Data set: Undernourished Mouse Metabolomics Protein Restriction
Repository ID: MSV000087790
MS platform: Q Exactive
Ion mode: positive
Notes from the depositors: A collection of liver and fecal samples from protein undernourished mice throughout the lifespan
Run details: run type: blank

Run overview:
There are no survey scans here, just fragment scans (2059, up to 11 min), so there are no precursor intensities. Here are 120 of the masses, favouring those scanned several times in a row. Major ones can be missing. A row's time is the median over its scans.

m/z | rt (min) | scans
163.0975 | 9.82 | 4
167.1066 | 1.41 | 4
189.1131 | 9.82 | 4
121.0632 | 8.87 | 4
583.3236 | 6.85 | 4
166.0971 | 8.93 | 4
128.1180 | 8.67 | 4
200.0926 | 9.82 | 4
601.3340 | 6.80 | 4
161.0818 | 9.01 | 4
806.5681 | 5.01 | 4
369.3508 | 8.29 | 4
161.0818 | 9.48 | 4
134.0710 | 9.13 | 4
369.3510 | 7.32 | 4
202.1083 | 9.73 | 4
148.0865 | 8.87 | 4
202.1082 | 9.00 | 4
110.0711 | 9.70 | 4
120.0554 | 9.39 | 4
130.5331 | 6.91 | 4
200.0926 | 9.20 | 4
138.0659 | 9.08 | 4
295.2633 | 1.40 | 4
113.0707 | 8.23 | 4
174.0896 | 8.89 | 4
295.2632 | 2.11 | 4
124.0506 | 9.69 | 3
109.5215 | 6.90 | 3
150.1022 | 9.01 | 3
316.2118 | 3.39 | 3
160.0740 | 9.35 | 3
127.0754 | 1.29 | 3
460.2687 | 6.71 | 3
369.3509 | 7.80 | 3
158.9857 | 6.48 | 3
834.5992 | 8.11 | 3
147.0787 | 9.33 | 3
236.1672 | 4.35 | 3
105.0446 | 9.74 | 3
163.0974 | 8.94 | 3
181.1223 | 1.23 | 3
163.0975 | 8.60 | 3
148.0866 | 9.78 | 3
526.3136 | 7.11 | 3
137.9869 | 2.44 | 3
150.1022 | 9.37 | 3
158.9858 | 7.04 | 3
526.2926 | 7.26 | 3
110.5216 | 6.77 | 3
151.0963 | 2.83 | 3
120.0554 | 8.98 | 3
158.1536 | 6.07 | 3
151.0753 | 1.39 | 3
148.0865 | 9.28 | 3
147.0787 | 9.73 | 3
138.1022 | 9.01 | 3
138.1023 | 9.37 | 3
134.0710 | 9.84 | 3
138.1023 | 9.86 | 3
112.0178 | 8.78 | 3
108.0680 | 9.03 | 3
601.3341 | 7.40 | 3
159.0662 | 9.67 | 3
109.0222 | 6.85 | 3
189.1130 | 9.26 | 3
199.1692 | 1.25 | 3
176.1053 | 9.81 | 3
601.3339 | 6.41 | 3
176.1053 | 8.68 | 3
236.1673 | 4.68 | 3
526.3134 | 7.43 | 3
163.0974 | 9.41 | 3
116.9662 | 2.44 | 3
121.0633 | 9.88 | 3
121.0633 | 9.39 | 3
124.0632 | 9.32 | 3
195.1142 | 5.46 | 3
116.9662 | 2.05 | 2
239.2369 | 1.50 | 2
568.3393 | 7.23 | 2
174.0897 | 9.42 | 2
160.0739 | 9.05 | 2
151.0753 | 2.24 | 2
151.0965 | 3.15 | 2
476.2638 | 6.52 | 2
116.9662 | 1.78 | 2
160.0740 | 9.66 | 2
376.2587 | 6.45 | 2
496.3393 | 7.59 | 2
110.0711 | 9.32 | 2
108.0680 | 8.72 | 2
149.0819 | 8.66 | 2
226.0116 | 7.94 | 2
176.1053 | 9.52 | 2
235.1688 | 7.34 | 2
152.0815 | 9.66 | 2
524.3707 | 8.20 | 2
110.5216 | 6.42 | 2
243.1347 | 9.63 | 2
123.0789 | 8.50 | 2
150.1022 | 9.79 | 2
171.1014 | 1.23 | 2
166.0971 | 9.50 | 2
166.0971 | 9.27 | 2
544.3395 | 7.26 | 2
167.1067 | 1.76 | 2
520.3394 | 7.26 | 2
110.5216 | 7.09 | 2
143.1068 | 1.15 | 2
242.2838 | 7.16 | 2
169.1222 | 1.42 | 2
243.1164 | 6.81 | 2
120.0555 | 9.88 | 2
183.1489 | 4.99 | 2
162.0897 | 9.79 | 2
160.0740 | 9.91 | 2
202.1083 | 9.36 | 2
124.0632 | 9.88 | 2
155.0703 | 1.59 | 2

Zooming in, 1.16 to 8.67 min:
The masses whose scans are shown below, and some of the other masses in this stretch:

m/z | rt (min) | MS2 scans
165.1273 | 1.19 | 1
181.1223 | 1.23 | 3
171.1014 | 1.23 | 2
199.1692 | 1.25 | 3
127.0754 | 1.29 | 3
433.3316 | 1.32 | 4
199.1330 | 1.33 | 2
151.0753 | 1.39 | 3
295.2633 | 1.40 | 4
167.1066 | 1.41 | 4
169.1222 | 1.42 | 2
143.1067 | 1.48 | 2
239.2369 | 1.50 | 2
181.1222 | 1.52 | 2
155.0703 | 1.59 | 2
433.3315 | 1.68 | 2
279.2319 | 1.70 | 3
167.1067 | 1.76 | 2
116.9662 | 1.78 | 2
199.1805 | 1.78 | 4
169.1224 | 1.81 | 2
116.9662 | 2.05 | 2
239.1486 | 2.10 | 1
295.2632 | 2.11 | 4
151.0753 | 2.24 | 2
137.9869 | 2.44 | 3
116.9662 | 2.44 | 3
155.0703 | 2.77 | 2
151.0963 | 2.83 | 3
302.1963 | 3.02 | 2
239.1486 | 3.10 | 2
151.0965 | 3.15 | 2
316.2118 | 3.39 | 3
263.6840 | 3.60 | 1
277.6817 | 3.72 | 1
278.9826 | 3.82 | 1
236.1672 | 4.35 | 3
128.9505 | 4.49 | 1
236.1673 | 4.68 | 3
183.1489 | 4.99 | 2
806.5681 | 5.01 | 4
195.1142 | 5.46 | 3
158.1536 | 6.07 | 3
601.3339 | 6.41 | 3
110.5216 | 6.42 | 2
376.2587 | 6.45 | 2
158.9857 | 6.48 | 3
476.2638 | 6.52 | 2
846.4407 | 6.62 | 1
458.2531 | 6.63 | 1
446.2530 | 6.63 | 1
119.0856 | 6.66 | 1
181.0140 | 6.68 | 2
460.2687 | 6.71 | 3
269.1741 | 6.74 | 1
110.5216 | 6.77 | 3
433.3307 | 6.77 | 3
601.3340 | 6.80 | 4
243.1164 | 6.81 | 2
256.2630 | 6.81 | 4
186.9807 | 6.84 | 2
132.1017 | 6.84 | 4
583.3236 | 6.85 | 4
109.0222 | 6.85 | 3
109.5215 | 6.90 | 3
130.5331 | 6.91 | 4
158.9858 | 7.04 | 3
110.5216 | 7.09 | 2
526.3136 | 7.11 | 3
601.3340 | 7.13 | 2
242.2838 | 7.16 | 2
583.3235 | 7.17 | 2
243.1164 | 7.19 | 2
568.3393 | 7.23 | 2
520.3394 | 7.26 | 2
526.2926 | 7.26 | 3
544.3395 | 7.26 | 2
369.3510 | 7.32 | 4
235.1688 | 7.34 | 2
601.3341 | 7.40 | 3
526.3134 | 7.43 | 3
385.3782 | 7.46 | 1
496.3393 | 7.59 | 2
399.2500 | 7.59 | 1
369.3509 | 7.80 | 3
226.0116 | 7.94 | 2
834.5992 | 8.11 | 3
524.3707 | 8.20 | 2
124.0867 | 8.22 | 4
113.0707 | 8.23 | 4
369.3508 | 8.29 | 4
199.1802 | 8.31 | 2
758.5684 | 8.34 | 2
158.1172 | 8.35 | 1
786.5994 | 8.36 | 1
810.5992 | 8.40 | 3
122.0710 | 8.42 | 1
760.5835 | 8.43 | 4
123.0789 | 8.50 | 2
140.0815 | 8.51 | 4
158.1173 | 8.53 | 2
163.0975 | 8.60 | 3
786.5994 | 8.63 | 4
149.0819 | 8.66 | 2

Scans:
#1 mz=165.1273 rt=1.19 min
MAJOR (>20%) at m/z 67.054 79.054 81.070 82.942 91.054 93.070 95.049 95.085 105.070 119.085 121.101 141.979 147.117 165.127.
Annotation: Precursor loses H2O to 147.117, C2H6O to 119.085. C11H17O+; most likely C11H16O as [M+H]+. No structure assigned. Likely class: Organooxygen compounds.
Possible structures for C11H16O [M+H]+ (probability): bicyclo[5.3.1]undec-7-en-2-one, O=C1CCCCC2=CCCC1C2, p=0.10; none of these, p=0.90

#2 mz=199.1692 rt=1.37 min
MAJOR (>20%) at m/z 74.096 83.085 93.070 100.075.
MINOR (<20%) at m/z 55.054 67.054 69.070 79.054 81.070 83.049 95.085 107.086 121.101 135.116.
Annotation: C12H23O2+; most likely C12H22O2 as [M+H]+. No structure assigned.

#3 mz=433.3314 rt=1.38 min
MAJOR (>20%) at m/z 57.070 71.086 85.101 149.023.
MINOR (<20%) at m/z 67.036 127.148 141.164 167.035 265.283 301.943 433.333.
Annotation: Fragments: 149.023 C8H5O3+, 141.164 C10H21+, 127.148 C9H19+, 85.101 C6H13+, 71.086 C5H11+, 57.070 C4H9+. C27H45O4+; most likely C27H44O4 as [M+H]+. No structure assigned. Likely class: Benzene and substituted derivatives.
Possible structures for C27H44O4 [M+H]+ (probability): CC(C)CCCCCCCOC(=O)c1ccccc1C(=O)OCCCCCCC(C)C, p=0.14; 2-O-decyl 1-O-nonyl benzene-1,2-dicarboxylate, CCCCCCCCCCOC(=O)c1ccccc1C(=O)OCCCCCCCCC, p=0.09; none of these, p=0.77

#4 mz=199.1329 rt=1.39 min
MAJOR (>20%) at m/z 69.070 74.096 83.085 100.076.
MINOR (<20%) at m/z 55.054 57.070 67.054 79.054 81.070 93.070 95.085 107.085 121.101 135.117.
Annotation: Precursor loses CH2O2 + H2O to 135.117. The ion is C11H19O3+.

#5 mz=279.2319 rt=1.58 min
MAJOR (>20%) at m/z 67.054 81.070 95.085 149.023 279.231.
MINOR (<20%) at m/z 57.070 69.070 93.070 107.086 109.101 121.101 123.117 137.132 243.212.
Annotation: Fragments: 95.085 C7H11+, 81.070 C6H9+, 67.054 C5H7+. The ion is C18H31O2+.

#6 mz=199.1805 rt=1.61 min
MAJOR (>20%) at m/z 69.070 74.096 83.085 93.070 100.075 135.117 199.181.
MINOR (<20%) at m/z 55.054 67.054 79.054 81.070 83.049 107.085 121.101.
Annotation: Assigned product ions: 100.075 C5H10NO+, 93.070 C7H9+, 74.096 C4H12N+. C11H23N2O+; most likely C11H22N2O as [M+H]+. No structure assigned.

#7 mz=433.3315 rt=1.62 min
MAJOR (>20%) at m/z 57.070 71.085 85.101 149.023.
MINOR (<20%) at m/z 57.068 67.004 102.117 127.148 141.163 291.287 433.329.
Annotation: C27H45O4+; most likely C27H44O4 as [M+H]+. No structure assigned.
Possible structures for C27H44O4 [M+H]+ (probability): CC(C)CCCCCCCOC(=O)c1ccccc1C(=O)OCCCCCCC(C)C, p=0.14; 2-O-decyl 1-O-nonyl benzene-1,2-dicarboxylate, CCCCCCCCCCOC(=O)c1ccccc1C(=O)OCCCCCCCCC, p=0.09; none of these, p=0.77

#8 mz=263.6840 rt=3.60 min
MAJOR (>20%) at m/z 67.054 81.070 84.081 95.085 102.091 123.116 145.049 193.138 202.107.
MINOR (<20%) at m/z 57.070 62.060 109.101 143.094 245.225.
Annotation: Small ions: 62.060 C2H8NO+, 57.070 C4H9+.

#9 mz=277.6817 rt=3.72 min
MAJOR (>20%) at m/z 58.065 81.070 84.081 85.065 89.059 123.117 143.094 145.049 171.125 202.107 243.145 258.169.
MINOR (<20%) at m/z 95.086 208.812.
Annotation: Small ions: 58.065 C3H8N+.

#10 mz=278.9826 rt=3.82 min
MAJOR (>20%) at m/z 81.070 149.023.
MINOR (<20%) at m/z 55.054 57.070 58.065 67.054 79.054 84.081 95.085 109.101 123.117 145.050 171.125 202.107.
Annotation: Small ions: 67.054 C5H7+, 58.065 C3H8N+, 57.070 C4H9+.

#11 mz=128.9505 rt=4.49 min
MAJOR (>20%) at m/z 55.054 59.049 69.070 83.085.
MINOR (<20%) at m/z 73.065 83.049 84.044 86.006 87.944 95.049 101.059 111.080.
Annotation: Unknown.

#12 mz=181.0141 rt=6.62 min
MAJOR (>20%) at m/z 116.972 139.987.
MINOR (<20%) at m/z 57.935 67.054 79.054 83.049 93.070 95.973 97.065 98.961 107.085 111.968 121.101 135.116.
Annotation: Likely inorganic or metal-containing ion.

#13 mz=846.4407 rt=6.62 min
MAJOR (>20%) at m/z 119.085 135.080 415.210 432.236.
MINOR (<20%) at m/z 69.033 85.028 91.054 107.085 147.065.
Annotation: Small ions: 135.080 C9H11O+, 119.085 C9H11+, 107.085 C8H11+, 69.033 C4H5O+.

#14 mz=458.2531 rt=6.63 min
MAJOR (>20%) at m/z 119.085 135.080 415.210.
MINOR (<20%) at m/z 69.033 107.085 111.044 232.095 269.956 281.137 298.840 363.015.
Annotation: Ion formula probably C26H36NO6+. Another ion of the same compound would help confirm this.

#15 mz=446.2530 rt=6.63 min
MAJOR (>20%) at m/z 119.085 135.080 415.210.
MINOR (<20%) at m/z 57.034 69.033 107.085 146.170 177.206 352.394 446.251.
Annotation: Precursor loses CH5N to 415.210. Assigned ions: 415.210 C24H31O6+, 135.080 C9H11O+, 119.085 C9H11+, 107.085 C8H11+. C25H36NO6+; most likely C25H32O6 as [M+NH4]+. No structure assigned.
Possible structures for C25H32O6 [M+NH4]+ (probability): Cc1ccc(C2OC(C(O)CO)C3OC(c4ccc(C)c(C)c4)OC(C)C3O2)cc1C, p=0.13; Cc1ccc(C2OC3COC(c4ccc(C(C)C)cc4)OC3C(C(O)CO)O2)cc1C, p=0.09; Cc1ccc(C2OCC3OC(c4ccc(C(C)C)cc4)OC(C(O)CO)C3O2)cc1C, p=0.05; none of these, p=0.73

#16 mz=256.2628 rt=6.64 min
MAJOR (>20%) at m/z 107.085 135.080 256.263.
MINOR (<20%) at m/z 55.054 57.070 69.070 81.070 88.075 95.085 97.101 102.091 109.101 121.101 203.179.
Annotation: Fragment formulas: 107.085 C8H11+, 57.070 C4H9+. The ion is C16H34NO+. Likely class: Fatty Acyls.

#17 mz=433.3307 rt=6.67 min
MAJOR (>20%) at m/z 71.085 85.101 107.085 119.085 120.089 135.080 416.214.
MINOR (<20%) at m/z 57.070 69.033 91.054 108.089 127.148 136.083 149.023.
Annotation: Peaks explained: 119.085 C9H11+, 71.085 C5H11+. Ion formula probably C27H45O4+.

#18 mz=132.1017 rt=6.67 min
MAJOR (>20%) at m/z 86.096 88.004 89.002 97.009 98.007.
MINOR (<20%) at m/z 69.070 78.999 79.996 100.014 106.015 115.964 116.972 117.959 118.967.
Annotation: Precursor loses CH2O2 to 86.096. The ion is C6H14NO2+. Some main peaks are unassigned, so the spectrum may be mixed.

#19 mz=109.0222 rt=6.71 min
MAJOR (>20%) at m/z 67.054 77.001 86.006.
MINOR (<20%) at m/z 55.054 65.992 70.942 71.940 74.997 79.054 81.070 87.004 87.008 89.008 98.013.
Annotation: No confident match or formula.

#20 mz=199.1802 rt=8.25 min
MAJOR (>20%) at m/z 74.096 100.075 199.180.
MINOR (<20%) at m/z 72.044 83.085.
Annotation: C11H23N2O+; most likely C11H22N2O as [M+H]+. No structure assigned.
Possible structures for C11H22N2O [M+H]+ (probability): 3-cyclohexyl-1,1-diethylurea, CCN(CC)C(=O)NC1CCCCC1, p=0.20; none of these, p=0.80

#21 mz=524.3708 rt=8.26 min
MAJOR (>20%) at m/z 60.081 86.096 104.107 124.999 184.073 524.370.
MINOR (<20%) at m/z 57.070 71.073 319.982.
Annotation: Lipid: LPC 18:0 (C26H54NO7P, [M+H]+).

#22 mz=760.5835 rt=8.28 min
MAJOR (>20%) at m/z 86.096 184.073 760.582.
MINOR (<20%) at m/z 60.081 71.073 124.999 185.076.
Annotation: Fragments are those of a phosphatidylcholine. Mass fits PC 34:1, C42H82NO8P, as [M+H]+.

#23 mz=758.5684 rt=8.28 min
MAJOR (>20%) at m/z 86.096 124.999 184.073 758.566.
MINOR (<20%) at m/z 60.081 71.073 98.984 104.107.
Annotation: [M+H]+ of PC 34:2, C42H80NO8P (rule-based lipid annotation).

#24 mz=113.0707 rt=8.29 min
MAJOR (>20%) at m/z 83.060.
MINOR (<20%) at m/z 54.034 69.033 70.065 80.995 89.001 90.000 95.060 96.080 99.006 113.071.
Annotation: Assigned ions: 83.060 C4H7N2+, 54.034 C3H4N+. The ion is C5H9N2O+.
Possible structures for C5H8N2O [M+H]+ (probability): 2H-pyrimidin-1-ylmethanol, OCN1C=CC=NC1, p=0.24; N#CCCN1COC1 (in silico), p=0.03; none of these, p=0.73

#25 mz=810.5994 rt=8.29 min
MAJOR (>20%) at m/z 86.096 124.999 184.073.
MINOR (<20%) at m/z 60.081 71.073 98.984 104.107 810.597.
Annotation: Fragments are those of a phosphatidylcholine. Mass fits PC 38:4, C46H84NO8P, as [M+H]+. Sum composition; the individual chains are not resolved.

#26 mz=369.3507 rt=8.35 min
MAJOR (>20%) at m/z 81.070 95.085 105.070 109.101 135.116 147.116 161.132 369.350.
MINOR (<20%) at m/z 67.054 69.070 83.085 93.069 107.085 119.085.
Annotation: The ion is C27H45+. Likely class: Steroids and steroid derivatives.

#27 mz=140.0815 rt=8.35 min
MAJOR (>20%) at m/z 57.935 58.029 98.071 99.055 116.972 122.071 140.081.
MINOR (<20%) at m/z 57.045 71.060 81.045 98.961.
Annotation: The ion is C6H10N3O+.

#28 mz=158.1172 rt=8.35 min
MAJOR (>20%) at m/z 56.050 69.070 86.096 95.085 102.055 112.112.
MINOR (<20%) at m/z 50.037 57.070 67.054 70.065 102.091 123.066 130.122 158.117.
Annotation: C8H16NO2+; most likely C8H15NO2 as [M+H]+. No structure assigned.
Possible structures for C8H15NO2 [M+H]+ (probability): 2-(ethenylamino)-4-methylpentanoic acid, C=CNC(CC(C)C)C(=O)O, p=0.13; 2-methyl-4-(2-methylpropyl)-1,3-oxazolidin-5-one, CC(C)CC1NC(C)OC1=O, p=0.04; none of these, p=0.83

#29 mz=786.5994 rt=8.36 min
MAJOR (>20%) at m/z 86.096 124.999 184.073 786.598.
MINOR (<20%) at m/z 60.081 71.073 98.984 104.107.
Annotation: Assigned ions: 184.073 C5H15NO4P+, 86.096 C5H12N+. Fragments are those of a phosphatidylcholine. Mass fits PC 36:2, C44H84NO8P, as [M+H]+. Sum composition; the individual chains are not resolved.

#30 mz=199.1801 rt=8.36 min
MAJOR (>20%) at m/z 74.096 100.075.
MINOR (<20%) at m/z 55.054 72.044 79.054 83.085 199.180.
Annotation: C11H23N2O+; most likely C11H22N2O as [M+H]+. No structure assigned. Likely class: Organic carbonic acids and derivatives.
Possible structures for C11H22N2O [M+H]+ (probability): 3-cyclohexyl-1,1-diethylurea, CCN(CC)C(=O)NC1CCCCC1, p=0.20; none of these, p=0.80

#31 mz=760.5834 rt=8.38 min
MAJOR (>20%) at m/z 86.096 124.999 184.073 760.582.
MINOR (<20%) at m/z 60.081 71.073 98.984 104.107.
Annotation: Assigned product ions: 184.073 C5H15NO4P+, 124.999 C2H6O4P+, 86.096 C5H12N+, 60.081 C3H10N+. [M+H]+ of PC 34:1, C42H82NO8P (rule-based lipid annotation).

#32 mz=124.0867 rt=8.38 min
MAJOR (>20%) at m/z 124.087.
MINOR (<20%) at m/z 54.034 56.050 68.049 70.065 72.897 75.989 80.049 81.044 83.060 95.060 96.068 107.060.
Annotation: The ion is C6H10N3+.

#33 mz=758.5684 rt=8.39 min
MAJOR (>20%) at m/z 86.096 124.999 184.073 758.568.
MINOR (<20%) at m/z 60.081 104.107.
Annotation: Lipid: PC 34:2 (C42H80NO8P, [M+H]+).

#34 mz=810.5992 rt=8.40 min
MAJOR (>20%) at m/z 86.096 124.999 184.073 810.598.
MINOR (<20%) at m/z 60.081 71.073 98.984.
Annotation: Lipid: PC 38:4 (C46H84NO8P, [M+H]+).

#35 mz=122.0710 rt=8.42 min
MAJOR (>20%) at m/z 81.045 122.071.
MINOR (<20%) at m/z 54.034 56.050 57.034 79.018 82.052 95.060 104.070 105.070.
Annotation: Peaks explained: 95.060 C5H7N2+, 81.045 C4H5N2+. The ion is C6H8N3+.

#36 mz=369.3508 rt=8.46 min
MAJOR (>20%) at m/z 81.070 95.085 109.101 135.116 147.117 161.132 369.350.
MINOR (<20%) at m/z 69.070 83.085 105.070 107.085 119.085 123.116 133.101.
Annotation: Assigned product ions: 147.117 C11H15+, 95.085 C7H11+. The ion is C27H45+. Likely class: Steroids and steroid derivatives.

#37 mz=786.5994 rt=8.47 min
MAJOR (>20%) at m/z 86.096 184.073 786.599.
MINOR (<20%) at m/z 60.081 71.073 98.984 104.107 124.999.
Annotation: PC 36:2, C44H84NO8P, [M+H]+; phosphatidylcholine by its class-specific fragments.

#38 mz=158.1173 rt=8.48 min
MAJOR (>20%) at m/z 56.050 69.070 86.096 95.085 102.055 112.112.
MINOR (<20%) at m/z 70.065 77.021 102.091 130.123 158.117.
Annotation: C8H16NO2+; most likely C8H15NO2 as [M+H]+. No structure assigned.
Possible structures for C8H15NO2 [M+H]+ (probability): 2-(ethenylamino)-4-methylpentanoic acid, C=CNC(CC(C)C)C(=O)O, p=0.13; 2-methyl-4-(2-methylpropyl)-1,3-oxazolidin-5-one, CC(C)CC1NC(C)OC1=O, p=0.04; none of these, p=0.83

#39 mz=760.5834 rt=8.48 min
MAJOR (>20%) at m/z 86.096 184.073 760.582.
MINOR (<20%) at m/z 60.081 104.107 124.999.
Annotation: Fragments: 184.073 C5H15NO4P+, 86.096 C5H12N+. Fragments are those of a phosphatidylcholine. Mass fits PC 34:1, C42H82NO8P, as [M+H]+.

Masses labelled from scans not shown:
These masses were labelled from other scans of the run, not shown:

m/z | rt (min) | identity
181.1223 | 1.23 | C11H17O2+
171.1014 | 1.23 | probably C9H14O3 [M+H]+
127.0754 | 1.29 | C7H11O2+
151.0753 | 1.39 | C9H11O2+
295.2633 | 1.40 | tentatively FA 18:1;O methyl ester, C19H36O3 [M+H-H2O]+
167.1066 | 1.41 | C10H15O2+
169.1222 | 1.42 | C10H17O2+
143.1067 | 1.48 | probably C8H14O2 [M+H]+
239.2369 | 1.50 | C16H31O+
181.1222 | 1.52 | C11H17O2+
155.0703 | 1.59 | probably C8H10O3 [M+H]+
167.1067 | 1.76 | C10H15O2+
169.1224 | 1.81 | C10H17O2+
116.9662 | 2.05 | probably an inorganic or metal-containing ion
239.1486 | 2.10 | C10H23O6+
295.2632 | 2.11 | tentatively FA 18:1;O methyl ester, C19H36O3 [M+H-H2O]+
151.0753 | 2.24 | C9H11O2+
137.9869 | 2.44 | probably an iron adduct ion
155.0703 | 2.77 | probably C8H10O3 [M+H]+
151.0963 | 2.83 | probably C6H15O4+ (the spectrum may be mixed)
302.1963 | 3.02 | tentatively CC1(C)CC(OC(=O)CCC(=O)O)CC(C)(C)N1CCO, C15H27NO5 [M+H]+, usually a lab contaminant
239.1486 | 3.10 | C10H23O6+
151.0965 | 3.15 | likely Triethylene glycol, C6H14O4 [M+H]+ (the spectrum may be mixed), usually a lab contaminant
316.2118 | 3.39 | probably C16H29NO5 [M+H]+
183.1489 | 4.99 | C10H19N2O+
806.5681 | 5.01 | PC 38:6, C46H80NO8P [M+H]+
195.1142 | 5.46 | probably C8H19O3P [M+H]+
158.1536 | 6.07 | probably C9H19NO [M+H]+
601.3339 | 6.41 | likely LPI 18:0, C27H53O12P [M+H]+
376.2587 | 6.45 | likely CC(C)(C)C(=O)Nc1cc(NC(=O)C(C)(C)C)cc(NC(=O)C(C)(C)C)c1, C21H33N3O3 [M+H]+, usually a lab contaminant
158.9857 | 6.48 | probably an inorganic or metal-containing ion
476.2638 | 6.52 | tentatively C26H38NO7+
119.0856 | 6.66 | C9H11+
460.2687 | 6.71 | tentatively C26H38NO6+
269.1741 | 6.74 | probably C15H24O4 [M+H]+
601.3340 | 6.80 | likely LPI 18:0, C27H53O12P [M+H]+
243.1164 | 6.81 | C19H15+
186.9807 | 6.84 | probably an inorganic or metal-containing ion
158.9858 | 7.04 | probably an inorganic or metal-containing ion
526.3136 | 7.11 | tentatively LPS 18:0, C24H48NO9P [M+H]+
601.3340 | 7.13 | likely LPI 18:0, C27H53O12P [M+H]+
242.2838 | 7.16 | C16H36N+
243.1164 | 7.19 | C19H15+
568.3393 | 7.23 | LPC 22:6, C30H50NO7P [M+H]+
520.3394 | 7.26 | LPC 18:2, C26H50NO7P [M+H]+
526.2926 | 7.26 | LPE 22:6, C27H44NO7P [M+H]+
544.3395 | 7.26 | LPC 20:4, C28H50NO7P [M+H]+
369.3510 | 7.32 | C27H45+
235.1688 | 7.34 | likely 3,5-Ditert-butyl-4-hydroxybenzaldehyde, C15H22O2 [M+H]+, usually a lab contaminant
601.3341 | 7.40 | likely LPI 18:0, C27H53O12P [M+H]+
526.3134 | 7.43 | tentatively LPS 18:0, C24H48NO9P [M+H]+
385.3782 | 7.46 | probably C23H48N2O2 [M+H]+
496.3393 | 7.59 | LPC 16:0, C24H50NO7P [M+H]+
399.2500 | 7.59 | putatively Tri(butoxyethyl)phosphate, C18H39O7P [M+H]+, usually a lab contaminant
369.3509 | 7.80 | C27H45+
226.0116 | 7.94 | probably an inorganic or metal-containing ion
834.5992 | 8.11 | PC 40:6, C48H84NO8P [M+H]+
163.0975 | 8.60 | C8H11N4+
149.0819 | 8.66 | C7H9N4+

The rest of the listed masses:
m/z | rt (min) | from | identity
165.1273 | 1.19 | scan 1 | probably C11H16O [M+H]+
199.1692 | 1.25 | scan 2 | probably C12H22O2 [M+H]+
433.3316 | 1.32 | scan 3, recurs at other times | probably C27H44O4 [M+H]+ (perhaps background, or a peak's tail)
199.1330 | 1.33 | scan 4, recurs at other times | C11H19O3+ (perhaps background, or a peak's tail)
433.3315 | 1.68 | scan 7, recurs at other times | probably C27H44O4 [M+H]+ (perhaps background, or a peak's tail)
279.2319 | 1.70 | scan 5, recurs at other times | probably C18H31O2+ (perhaps background, or a peak's tail)
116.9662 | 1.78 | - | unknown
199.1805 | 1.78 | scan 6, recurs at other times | probably C11H22N2O [M+H]+ (perhaps background, or a peak's tail)
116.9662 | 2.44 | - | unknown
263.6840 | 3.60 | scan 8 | unknown
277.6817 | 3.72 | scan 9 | unknown
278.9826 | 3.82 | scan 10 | unknown
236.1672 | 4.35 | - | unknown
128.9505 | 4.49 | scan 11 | unknown
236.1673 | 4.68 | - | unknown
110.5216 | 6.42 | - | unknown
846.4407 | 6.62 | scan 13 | unknown
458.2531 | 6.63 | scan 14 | tentatively C26H36NO6+
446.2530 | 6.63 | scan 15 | probably C25H32O6 [M+NH4]+
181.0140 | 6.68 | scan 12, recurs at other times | probably an inorganic or metal-containing ion (perhaps background, or a peak's tail)
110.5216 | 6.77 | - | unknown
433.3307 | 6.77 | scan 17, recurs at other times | tentatively C27H45O4+ (perhaps background, or a peak's tail)
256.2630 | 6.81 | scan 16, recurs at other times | C16H34NO+ (perhaps background, or a peak's tail)
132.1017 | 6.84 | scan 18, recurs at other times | probably C6H14NO2+ (the spectrum may be mixed) (perhaps background, or a peak's tail)
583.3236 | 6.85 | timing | probably [M+H-H2O]+ of the molecule that gives 601.3340 (likely LPI 18:0)
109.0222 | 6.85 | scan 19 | unknown
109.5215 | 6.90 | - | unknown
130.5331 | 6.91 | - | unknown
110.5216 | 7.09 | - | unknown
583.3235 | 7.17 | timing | probably [M+H-H2O]+ of the molecule that gives 601.3340 (likely LPI 18:0)
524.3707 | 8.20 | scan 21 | LPC 18:0, C26H54NO7P [M+H]+
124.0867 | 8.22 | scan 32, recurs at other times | C6H10N3+ (perhaps background, or a peak's tail)
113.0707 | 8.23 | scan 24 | C5H9N2O+
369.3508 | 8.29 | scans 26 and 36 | C27H45+
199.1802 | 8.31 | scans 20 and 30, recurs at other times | probably C11H22N2O [M+H]+ (perhaps background, or a peak's tail)
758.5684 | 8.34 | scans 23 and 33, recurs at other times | PC 34:2, C42H80NO8P [M+H]+ (perhaps background, or a peak's tail)
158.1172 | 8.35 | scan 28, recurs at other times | probably C8H15NO2 [M+H]+ (perhaps background, or a peak's tail)
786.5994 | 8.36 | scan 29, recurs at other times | PC 36:2, C44H84NO8P [M+H]+ (perhaps background, or a peak's tail)
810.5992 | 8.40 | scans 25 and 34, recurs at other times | PC 38:4, C46H84NO8P [M+H]+ (perhaps background, or a peak's tail)
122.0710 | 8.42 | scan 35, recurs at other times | C6H8N3+ (perhaps background, or a peak's tail)
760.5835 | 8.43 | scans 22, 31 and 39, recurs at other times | PC 34:1, C42H82NO8P [M+H]+ (perhaps background, or a peak's tail)
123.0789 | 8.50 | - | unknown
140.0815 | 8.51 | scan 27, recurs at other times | C6H10N3O+ (perhaps background, or a peak's tail)
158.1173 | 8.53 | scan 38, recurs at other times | probably C8H15NO2 [M+H]+ (perhaps background, or a peak's tail)
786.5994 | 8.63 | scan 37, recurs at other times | PC 36:2, C44H84NO8P [M+H]+ (perhaps background, or a peak's tail)

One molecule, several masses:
- At 6.80 min, 2 masses probably come from one molecule, likely LPI 18:0 (C27H53O12P): 601.3340 [M+H]+ and 583.3236 [M+H-H2O]+.
- At 7.13 min, 2 masses probably come from one molecule, likely LPI 18:0 (C27H53O12P): 601.3340 [M+H]+ and 583.3235 [M+H-H2O]+.